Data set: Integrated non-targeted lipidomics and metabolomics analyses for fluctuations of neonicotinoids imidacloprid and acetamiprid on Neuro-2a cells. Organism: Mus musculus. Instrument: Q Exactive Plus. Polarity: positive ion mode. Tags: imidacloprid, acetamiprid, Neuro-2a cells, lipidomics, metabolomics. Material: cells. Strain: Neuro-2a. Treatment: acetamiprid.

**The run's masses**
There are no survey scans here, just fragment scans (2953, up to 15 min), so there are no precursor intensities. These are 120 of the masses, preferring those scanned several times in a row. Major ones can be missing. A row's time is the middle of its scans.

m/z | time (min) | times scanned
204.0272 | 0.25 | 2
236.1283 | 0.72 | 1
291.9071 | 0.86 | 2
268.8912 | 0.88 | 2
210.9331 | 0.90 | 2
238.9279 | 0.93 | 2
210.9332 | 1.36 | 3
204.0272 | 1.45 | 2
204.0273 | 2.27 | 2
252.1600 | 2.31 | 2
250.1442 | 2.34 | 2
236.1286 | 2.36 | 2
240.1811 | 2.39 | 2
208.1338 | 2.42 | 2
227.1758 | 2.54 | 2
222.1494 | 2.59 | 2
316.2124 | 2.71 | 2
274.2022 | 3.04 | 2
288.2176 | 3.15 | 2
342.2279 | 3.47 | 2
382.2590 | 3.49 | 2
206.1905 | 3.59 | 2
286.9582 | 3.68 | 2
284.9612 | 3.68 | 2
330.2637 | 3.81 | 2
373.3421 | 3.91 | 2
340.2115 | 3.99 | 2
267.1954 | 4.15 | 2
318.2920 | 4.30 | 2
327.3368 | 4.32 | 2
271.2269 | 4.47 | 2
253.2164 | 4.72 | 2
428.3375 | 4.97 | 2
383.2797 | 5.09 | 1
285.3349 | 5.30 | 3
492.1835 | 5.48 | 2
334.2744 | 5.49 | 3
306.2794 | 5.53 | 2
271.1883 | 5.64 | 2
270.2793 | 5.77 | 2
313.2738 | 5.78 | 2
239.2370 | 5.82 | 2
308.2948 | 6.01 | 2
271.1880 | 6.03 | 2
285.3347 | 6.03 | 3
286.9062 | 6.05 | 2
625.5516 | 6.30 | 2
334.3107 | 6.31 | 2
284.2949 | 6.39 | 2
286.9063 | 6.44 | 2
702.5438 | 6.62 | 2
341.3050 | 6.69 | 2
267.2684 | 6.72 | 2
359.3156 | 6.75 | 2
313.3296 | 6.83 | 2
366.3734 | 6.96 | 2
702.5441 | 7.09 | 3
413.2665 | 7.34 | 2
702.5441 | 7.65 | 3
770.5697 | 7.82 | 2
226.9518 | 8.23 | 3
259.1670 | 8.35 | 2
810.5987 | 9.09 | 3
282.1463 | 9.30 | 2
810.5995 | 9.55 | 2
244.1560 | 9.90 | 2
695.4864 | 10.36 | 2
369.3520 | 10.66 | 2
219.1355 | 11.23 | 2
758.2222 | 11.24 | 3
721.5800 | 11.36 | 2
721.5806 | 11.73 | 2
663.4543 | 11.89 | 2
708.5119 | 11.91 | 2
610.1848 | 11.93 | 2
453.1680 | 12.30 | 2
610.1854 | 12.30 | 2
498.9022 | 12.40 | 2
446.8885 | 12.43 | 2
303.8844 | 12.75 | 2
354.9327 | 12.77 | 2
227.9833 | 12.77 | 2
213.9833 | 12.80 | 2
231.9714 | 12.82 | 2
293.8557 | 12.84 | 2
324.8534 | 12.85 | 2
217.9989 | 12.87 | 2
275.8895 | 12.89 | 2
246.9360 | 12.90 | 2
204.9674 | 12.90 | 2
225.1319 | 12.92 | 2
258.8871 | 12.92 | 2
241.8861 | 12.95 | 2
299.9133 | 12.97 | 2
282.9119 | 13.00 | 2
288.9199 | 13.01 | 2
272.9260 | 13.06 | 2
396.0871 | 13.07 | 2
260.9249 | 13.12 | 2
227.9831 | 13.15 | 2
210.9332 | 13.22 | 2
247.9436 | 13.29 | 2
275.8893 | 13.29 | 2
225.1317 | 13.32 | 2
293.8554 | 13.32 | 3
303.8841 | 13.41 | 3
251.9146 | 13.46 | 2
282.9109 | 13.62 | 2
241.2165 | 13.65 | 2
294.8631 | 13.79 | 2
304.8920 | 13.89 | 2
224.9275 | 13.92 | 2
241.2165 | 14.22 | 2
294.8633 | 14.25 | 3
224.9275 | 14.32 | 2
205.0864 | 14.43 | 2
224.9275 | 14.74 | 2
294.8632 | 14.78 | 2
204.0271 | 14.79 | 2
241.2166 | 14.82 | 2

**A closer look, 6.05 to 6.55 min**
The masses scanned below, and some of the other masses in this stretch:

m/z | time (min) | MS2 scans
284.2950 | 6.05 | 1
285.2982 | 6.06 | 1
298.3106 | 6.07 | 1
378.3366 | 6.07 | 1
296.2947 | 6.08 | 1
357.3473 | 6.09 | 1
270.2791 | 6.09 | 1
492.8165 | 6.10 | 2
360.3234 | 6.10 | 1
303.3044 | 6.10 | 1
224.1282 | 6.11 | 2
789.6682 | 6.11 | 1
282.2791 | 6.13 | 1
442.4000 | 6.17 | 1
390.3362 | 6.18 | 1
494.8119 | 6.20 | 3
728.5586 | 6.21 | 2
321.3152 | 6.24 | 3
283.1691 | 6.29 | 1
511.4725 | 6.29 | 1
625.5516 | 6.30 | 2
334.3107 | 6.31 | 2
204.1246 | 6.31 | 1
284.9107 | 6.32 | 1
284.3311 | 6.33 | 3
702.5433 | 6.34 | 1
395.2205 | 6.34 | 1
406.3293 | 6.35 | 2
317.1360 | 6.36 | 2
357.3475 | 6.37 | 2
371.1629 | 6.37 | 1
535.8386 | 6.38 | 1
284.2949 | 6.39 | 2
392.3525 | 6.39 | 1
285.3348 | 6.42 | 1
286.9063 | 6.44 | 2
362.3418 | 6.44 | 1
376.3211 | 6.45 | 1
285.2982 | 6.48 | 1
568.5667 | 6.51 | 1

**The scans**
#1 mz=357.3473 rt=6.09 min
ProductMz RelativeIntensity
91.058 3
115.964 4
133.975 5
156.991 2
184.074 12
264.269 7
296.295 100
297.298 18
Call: Best ion formula, uncertain: C21H45N2O2+. Confidence 0.65.
Chance of each structure for C21H44N2O2 [M+H]+:
- 0.43 3-(hexadecanoylamino)-N,N-dimethylpropan-1-amine oxide, CCCCCCCCCCCCCCCC(=O)NCCC[N+](C)(C)[O-]
- 0.57 none of these

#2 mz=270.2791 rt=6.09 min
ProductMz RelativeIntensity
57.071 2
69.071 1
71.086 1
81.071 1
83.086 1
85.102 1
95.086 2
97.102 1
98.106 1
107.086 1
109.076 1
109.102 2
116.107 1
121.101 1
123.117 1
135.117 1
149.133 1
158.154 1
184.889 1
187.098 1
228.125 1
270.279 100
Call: C17H36NO+; most likely C17H35NO as [M+H]+. No structure assigned. Confidence 0.93.

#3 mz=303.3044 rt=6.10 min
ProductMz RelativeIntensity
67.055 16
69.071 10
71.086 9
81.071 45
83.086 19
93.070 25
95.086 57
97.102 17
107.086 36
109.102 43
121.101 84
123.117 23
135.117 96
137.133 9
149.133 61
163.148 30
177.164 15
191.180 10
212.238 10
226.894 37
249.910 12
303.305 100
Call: Ion formula C22H39+; adduct and structure open. Confidence 0.98.
Chance of each structure for C22H40O [M+H-H2O]+:
- 0.05 2-ethyl-3-[(2Z,5Z)-octadeca-2,5-dienyl]oxirane, CCCCCCCCCCCCC=CCC=CCC1OC1CC
- 0.03 CCC=CCC=CCC=CC(O)CCCCCCCCCCC (in silico)
- 0.03 2-dodecyl-3-[(2Z,5Z)-octa-2,5-dienyl]oxirane, CCC=CCC=CCC1OC1CCCCCCCCCCCC
- 0.89 none of these

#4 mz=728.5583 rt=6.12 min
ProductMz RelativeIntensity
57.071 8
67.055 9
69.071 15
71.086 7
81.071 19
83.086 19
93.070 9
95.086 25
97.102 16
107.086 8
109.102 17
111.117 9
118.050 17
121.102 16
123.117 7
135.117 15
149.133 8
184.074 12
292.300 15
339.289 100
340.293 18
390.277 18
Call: Ion formula C41H79NO7P+; adduct and structure open. Confidence 1.00. Likely class: Glycerophospholipids.

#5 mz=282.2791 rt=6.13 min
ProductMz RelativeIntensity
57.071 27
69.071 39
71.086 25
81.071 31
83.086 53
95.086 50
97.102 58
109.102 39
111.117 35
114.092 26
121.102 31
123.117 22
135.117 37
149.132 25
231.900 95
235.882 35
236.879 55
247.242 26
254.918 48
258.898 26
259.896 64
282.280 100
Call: Precursor loses H2O + NH3 to 247.242. Ion formula C18H36NO+; adduct and structure open. Confidence 0.97. Likely class: Fatty Acyls.

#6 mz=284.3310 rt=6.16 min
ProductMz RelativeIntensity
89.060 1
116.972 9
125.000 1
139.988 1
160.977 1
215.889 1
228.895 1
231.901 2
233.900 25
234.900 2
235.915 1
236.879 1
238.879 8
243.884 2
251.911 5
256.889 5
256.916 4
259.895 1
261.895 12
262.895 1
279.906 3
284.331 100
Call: Reads as inorganic or metal-containing ion. Confidence 0.80.

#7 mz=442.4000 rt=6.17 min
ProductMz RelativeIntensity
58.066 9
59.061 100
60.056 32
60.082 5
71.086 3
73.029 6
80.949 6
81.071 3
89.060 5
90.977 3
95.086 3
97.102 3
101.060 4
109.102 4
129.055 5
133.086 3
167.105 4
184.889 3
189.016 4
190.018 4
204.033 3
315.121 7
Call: Low-mass fragments fit 73.029 C3H5O2+, 60.082 C3H10N+, 59.061 C2H7N2+, 58.066 C3H8N+. Tentative formulas, best first: C25H52N3O3+, score 0.30. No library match.

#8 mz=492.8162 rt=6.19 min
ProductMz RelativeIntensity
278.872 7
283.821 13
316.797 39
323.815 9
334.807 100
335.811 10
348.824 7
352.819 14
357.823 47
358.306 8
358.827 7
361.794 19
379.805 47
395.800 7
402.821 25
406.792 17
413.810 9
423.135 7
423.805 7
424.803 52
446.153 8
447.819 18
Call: Reads as inorganic or metal-containing ion. Confidence 0.80.

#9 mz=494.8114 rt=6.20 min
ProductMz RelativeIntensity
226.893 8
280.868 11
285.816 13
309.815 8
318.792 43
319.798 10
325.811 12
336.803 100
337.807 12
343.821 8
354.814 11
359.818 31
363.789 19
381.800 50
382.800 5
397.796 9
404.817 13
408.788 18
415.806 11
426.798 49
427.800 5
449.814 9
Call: Reads as inorganic or metal-containing ion. Confidence 0.80.

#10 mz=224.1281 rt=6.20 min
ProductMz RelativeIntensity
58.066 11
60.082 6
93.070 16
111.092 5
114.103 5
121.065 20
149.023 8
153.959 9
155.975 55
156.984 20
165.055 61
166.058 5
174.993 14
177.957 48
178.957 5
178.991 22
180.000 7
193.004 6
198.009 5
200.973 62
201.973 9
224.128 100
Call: Precursor loses C3H9N to 165.055. Best ion formula, uncertain: C12H18NO3+. Some main peaks are unassigned, so the spectrum may be mixed.

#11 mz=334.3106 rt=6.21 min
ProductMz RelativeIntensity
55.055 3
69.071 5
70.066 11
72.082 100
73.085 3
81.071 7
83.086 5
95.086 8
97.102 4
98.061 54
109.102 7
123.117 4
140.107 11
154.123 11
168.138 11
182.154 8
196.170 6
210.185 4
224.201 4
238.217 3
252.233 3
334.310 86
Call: Ion formula C22H40NO+; adduct and structure open. Confidence 1.00. Likely class: Pyrrolidines.

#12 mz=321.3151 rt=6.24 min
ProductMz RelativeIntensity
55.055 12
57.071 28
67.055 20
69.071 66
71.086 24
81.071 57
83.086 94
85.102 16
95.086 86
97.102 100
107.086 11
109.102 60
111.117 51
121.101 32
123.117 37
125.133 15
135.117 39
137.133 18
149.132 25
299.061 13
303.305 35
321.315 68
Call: Assigned ions: 97.102 C7H13+, 83.086 C6H11+. Ion formula C22H41O+; adduct and structure open. Confidence 1.00. Likely class: Fatty Acyls.

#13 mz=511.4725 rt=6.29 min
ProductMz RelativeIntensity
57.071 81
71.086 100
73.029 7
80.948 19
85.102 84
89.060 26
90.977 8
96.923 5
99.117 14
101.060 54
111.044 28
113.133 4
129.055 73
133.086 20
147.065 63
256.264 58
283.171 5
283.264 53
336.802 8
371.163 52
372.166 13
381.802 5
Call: Ion formula C32H63O4+; adduct and structure open. Confidence 0.96. Likely class: Fatty Acyls. A better scan would help confirm this.

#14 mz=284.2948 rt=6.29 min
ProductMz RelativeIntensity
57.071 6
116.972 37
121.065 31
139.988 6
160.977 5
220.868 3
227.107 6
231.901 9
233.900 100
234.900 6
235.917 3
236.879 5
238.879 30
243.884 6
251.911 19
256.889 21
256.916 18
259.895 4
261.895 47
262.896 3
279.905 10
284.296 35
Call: Reads as inorganic or metal-containing ion. Confidence 0.80.

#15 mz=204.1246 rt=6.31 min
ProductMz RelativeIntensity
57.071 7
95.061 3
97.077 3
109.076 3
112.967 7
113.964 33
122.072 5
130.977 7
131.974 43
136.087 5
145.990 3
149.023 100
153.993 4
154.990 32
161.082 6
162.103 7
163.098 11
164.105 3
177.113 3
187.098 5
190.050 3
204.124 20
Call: Best ion formula, uncertain: C10H14N5+. The call may need more than this one scan. Some main peaks are unassigned, so the spectrum may be mixed.

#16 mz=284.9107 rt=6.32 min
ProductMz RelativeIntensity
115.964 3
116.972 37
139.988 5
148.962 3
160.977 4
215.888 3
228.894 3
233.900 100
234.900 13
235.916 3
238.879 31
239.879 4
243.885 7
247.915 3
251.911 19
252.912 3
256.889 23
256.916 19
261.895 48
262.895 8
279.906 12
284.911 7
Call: Reads as inorganic or metal-containing ion. Confidence 0.80.

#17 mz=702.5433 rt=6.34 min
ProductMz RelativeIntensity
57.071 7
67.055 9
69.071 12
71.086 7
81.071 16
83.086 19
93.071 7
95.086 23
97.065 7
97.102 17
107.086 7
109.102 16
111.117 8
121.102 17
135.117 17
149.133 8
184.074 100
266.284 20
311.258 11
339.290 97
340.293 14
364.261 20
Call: Ion formula C39H77NO7P+; adduct and structure open. Confidence 0.99.

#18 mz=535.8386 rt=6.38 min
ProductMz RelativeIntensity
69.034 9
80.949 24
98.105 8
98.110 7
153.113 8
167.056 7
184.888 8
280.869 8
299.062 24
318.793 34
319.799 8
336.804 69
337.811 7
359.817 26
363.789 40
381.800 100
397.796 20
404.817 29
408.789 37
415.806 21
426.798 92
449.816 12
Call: Reads as inorganic or metal-containing ion. Confidence 0.80.

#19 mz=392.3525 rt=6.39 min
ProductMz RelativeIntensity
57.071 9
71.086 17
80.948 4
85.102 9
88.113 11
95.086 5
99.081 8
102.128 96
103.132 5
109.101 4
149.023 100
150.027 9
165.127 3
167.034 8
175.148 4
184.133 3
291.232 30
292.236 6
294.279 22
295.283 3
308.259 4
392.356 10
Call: Low-mass fragments fit 102.128 C6H16N+, 88.113 C5H14N+, 85.102 C6H13+, 71.086 C5H11+, 57.071 C4H9+. Formula: undetermined. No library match.

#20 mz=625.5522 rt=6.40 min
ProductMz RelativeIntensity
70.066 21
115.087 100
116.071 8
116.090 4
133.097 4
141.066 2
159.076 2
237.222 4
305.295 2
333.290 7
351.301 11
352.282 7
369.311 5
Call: Assigned product ions: 351.301 C21H39N2O2+, 115.087 C5H11N2O+, 70.066 C4H8N+. [M+H]+ of C37H72N2O5; a weak lead is CCCCCCCCCCCCCCCC(=O)OC(CCCCCCCCCCCCC)CC(=O)NC(CCCN)C(=O)O or something close to it. Confidence 0.52. Likely class: Carboxylic acids and derivatives.
Chance of each structure for C37H72N2O5 [M+H]+:
- 0.42 CCCCCCCCCCCCCCCC(=O)OC(CCCCCCCCCCCCC)CC(=O)NC(CCCN)C(=O)O
- 0.04 CCCCCCCCCCCCCCCC(=O)OC(CCCCCCCC)CCCCCCC(=O)NC(CCCN)C(=O)O
- 0.54 none of these

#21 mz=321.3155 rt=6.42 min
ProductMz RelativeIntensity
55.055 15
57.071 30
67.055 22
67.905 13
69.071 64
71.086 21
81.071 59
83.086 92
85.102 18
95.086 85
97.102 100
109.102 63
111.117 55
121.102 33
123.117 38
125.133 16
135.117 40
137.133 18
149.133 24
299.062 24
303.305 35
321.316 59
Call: Precursor loses H2O to 303.305. Assigned ions: 97.102 C7H13+, 95.086 C7H11+, 83.086 C6H11+. C22H41O+; most likely C22H42O2 as [M+H-H2O]+. No structure assigned. Confidence 0.84. Likely class: Fatty Acyls.

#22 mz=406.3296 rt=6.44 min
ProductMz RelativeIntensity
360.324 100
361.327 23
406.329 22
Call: Best ion formula, uncertain: C23H45NNaO3+. A better scan would help confirm this. Confidence 0.90.
Chance of each structure for C23H45NO3 [M+Na]+:
- 0.21 Serinolamide A, CCCCCCCCCCCCCC=CCCC(=O)N(C)C(CO)COC
- 0.03 11-(dodecanoylamino)undecanoic acid, CCCCCCCCCCCC(=O)NCCCCCCCCCCC(=O)O
- 0.76 none of these

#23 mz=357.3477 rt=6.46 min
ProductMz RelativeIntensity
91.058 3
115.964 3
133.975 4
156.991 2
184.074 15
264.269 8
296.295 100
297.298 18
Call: Best ion formula, uncertain: C21H45N2O2+. Confidence 0.65.
Chance of each structure for C21H44N2O2 [M+H]+:
- 0.43 3-(hexadecanoylamino)-N,N-dimethylpropan-1-amine oxide, CCCCCCCCCCCCCCCC(=O)NCCC[N+](C)(C)[O-]
- 0.57 none of these

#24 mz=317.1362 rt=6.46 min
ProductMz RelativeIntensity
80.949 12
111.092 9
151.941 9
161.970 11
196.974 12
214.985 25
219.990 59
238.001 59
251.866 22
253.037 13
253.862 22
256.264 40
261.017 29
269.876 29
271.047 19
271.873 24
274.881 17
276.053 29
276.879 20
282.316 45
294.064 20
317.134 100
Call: Low-mass fragments fit 111.092 C6H11N2+. Formula: undetermined. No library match.

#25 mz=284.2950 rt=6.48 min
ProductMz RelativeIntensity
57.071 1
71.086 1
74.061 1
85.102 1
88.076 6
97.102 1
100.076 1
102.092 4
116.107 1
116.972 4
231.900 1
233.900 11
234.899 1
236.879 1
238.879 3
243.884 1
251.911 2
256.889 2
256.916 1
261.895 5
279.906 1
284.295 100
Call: Ion formula C18H38NO+; adduct and structure open. May be an in-source fragment.

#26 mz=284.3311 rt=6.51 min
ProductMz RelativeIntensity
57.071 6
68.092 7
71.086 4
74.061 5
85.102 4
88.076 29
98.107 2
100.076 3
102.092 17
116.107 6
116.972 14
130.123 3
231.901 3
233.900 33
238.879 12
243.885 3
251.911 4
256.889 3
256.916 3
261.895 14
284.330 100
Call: Reads as inorganic or metal-containing ion. A better scan would help confirm this. Confidence 0.78.

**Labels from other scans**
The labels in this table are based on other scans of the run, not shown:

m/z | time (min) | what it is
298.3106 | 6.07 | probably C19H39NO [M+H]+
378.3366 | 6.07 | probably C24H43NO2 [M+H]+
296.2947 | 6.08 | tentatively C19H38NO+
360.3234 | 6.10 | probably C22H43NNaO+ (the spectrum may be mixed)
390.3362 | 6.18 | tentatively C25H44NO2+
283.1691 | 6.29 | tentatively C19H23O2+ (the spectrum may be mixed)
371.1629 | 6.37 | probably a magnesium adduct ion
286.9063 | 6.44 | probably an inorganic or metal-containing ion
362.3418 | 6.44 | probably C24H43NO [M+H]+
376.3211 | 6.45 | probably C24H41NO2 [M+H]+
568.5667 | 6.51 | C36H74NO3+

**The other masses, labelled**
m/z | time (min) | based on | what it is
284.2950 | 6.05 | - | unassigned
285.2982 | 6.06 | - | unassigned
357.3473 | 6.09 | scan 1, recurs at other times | tentatively C21H45N2O2+ (perhaps background, or a peak's tail)
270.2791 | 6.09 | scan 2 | probably C17H35NO [M+H]+
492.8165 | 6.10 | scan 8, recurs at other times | probably an inorganic or metal-containing ion (perhaps background, or a peak's tail)
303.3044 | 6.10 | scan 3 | C22H39+
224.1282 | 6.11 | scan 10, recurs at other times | tentatively C12H18NO3+ (the spectrum may be mixed) (perhaps background, or a peak's tail)
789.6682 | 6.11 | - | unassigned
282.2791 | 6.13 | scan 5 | C18H36NO+
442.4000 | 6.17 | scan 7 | unassigned
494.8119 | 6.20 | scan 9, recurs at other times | probably an inorganic or metal-containing ion (perhaps background, or a peak's tail)
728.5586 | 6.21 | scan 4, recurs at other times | C41H79NO7P+ (perhaps background, or a peak's tail)
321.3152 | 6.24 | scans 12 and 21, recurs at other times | probably C22H42O2 [M+H-H2O]+ (perhaps background, or a peak's tail)
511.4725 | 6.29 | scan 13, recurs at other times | probably C32H63O4+ (perhaps background, or a peak's tail)
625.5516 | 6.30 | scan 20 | tentatively CCCCCCCCCCCCCCCC(=O)OC(CCCCCCCCCCCCC)CC(=O)NC(CCCN)C(=O)O or an isomer, C37H72N2O5 [M+H]+
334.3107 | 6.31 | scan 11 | C22H40NO+
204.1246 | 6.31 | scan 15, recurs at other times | tentatively C10H14N5+ (the spectrum may be mixed) (perhaps background, or a peak's tail)
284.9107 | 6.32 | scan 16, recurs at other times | probably an inorganic or metal-containing ion (perhaps background, or a peak's tail)
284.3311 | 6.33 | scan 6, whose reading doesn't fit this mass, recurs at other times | unassigned (perhaps background, or a peak's tail)
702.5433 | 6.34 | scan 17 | C39H77NO7P+
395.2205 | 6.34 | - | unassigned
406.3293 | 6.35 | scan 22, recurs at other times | tentatively C23H45NNaO3+ (perhaps background, or a peak's tail)
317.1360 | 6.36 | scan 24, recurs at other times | unassigned (perhaps background, or a peak's tail)
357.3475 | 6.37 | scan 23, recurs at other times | tentatively C21H45N2O2+ (perhaps background, or a peak's tail)
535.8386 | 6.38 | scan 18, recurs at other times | probably an inorganic or metal-containing ion (perhaps background, or a peak's tail)
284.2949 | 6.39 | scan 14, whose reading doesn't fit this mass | unassigned
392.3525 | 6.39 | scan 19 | unassigned
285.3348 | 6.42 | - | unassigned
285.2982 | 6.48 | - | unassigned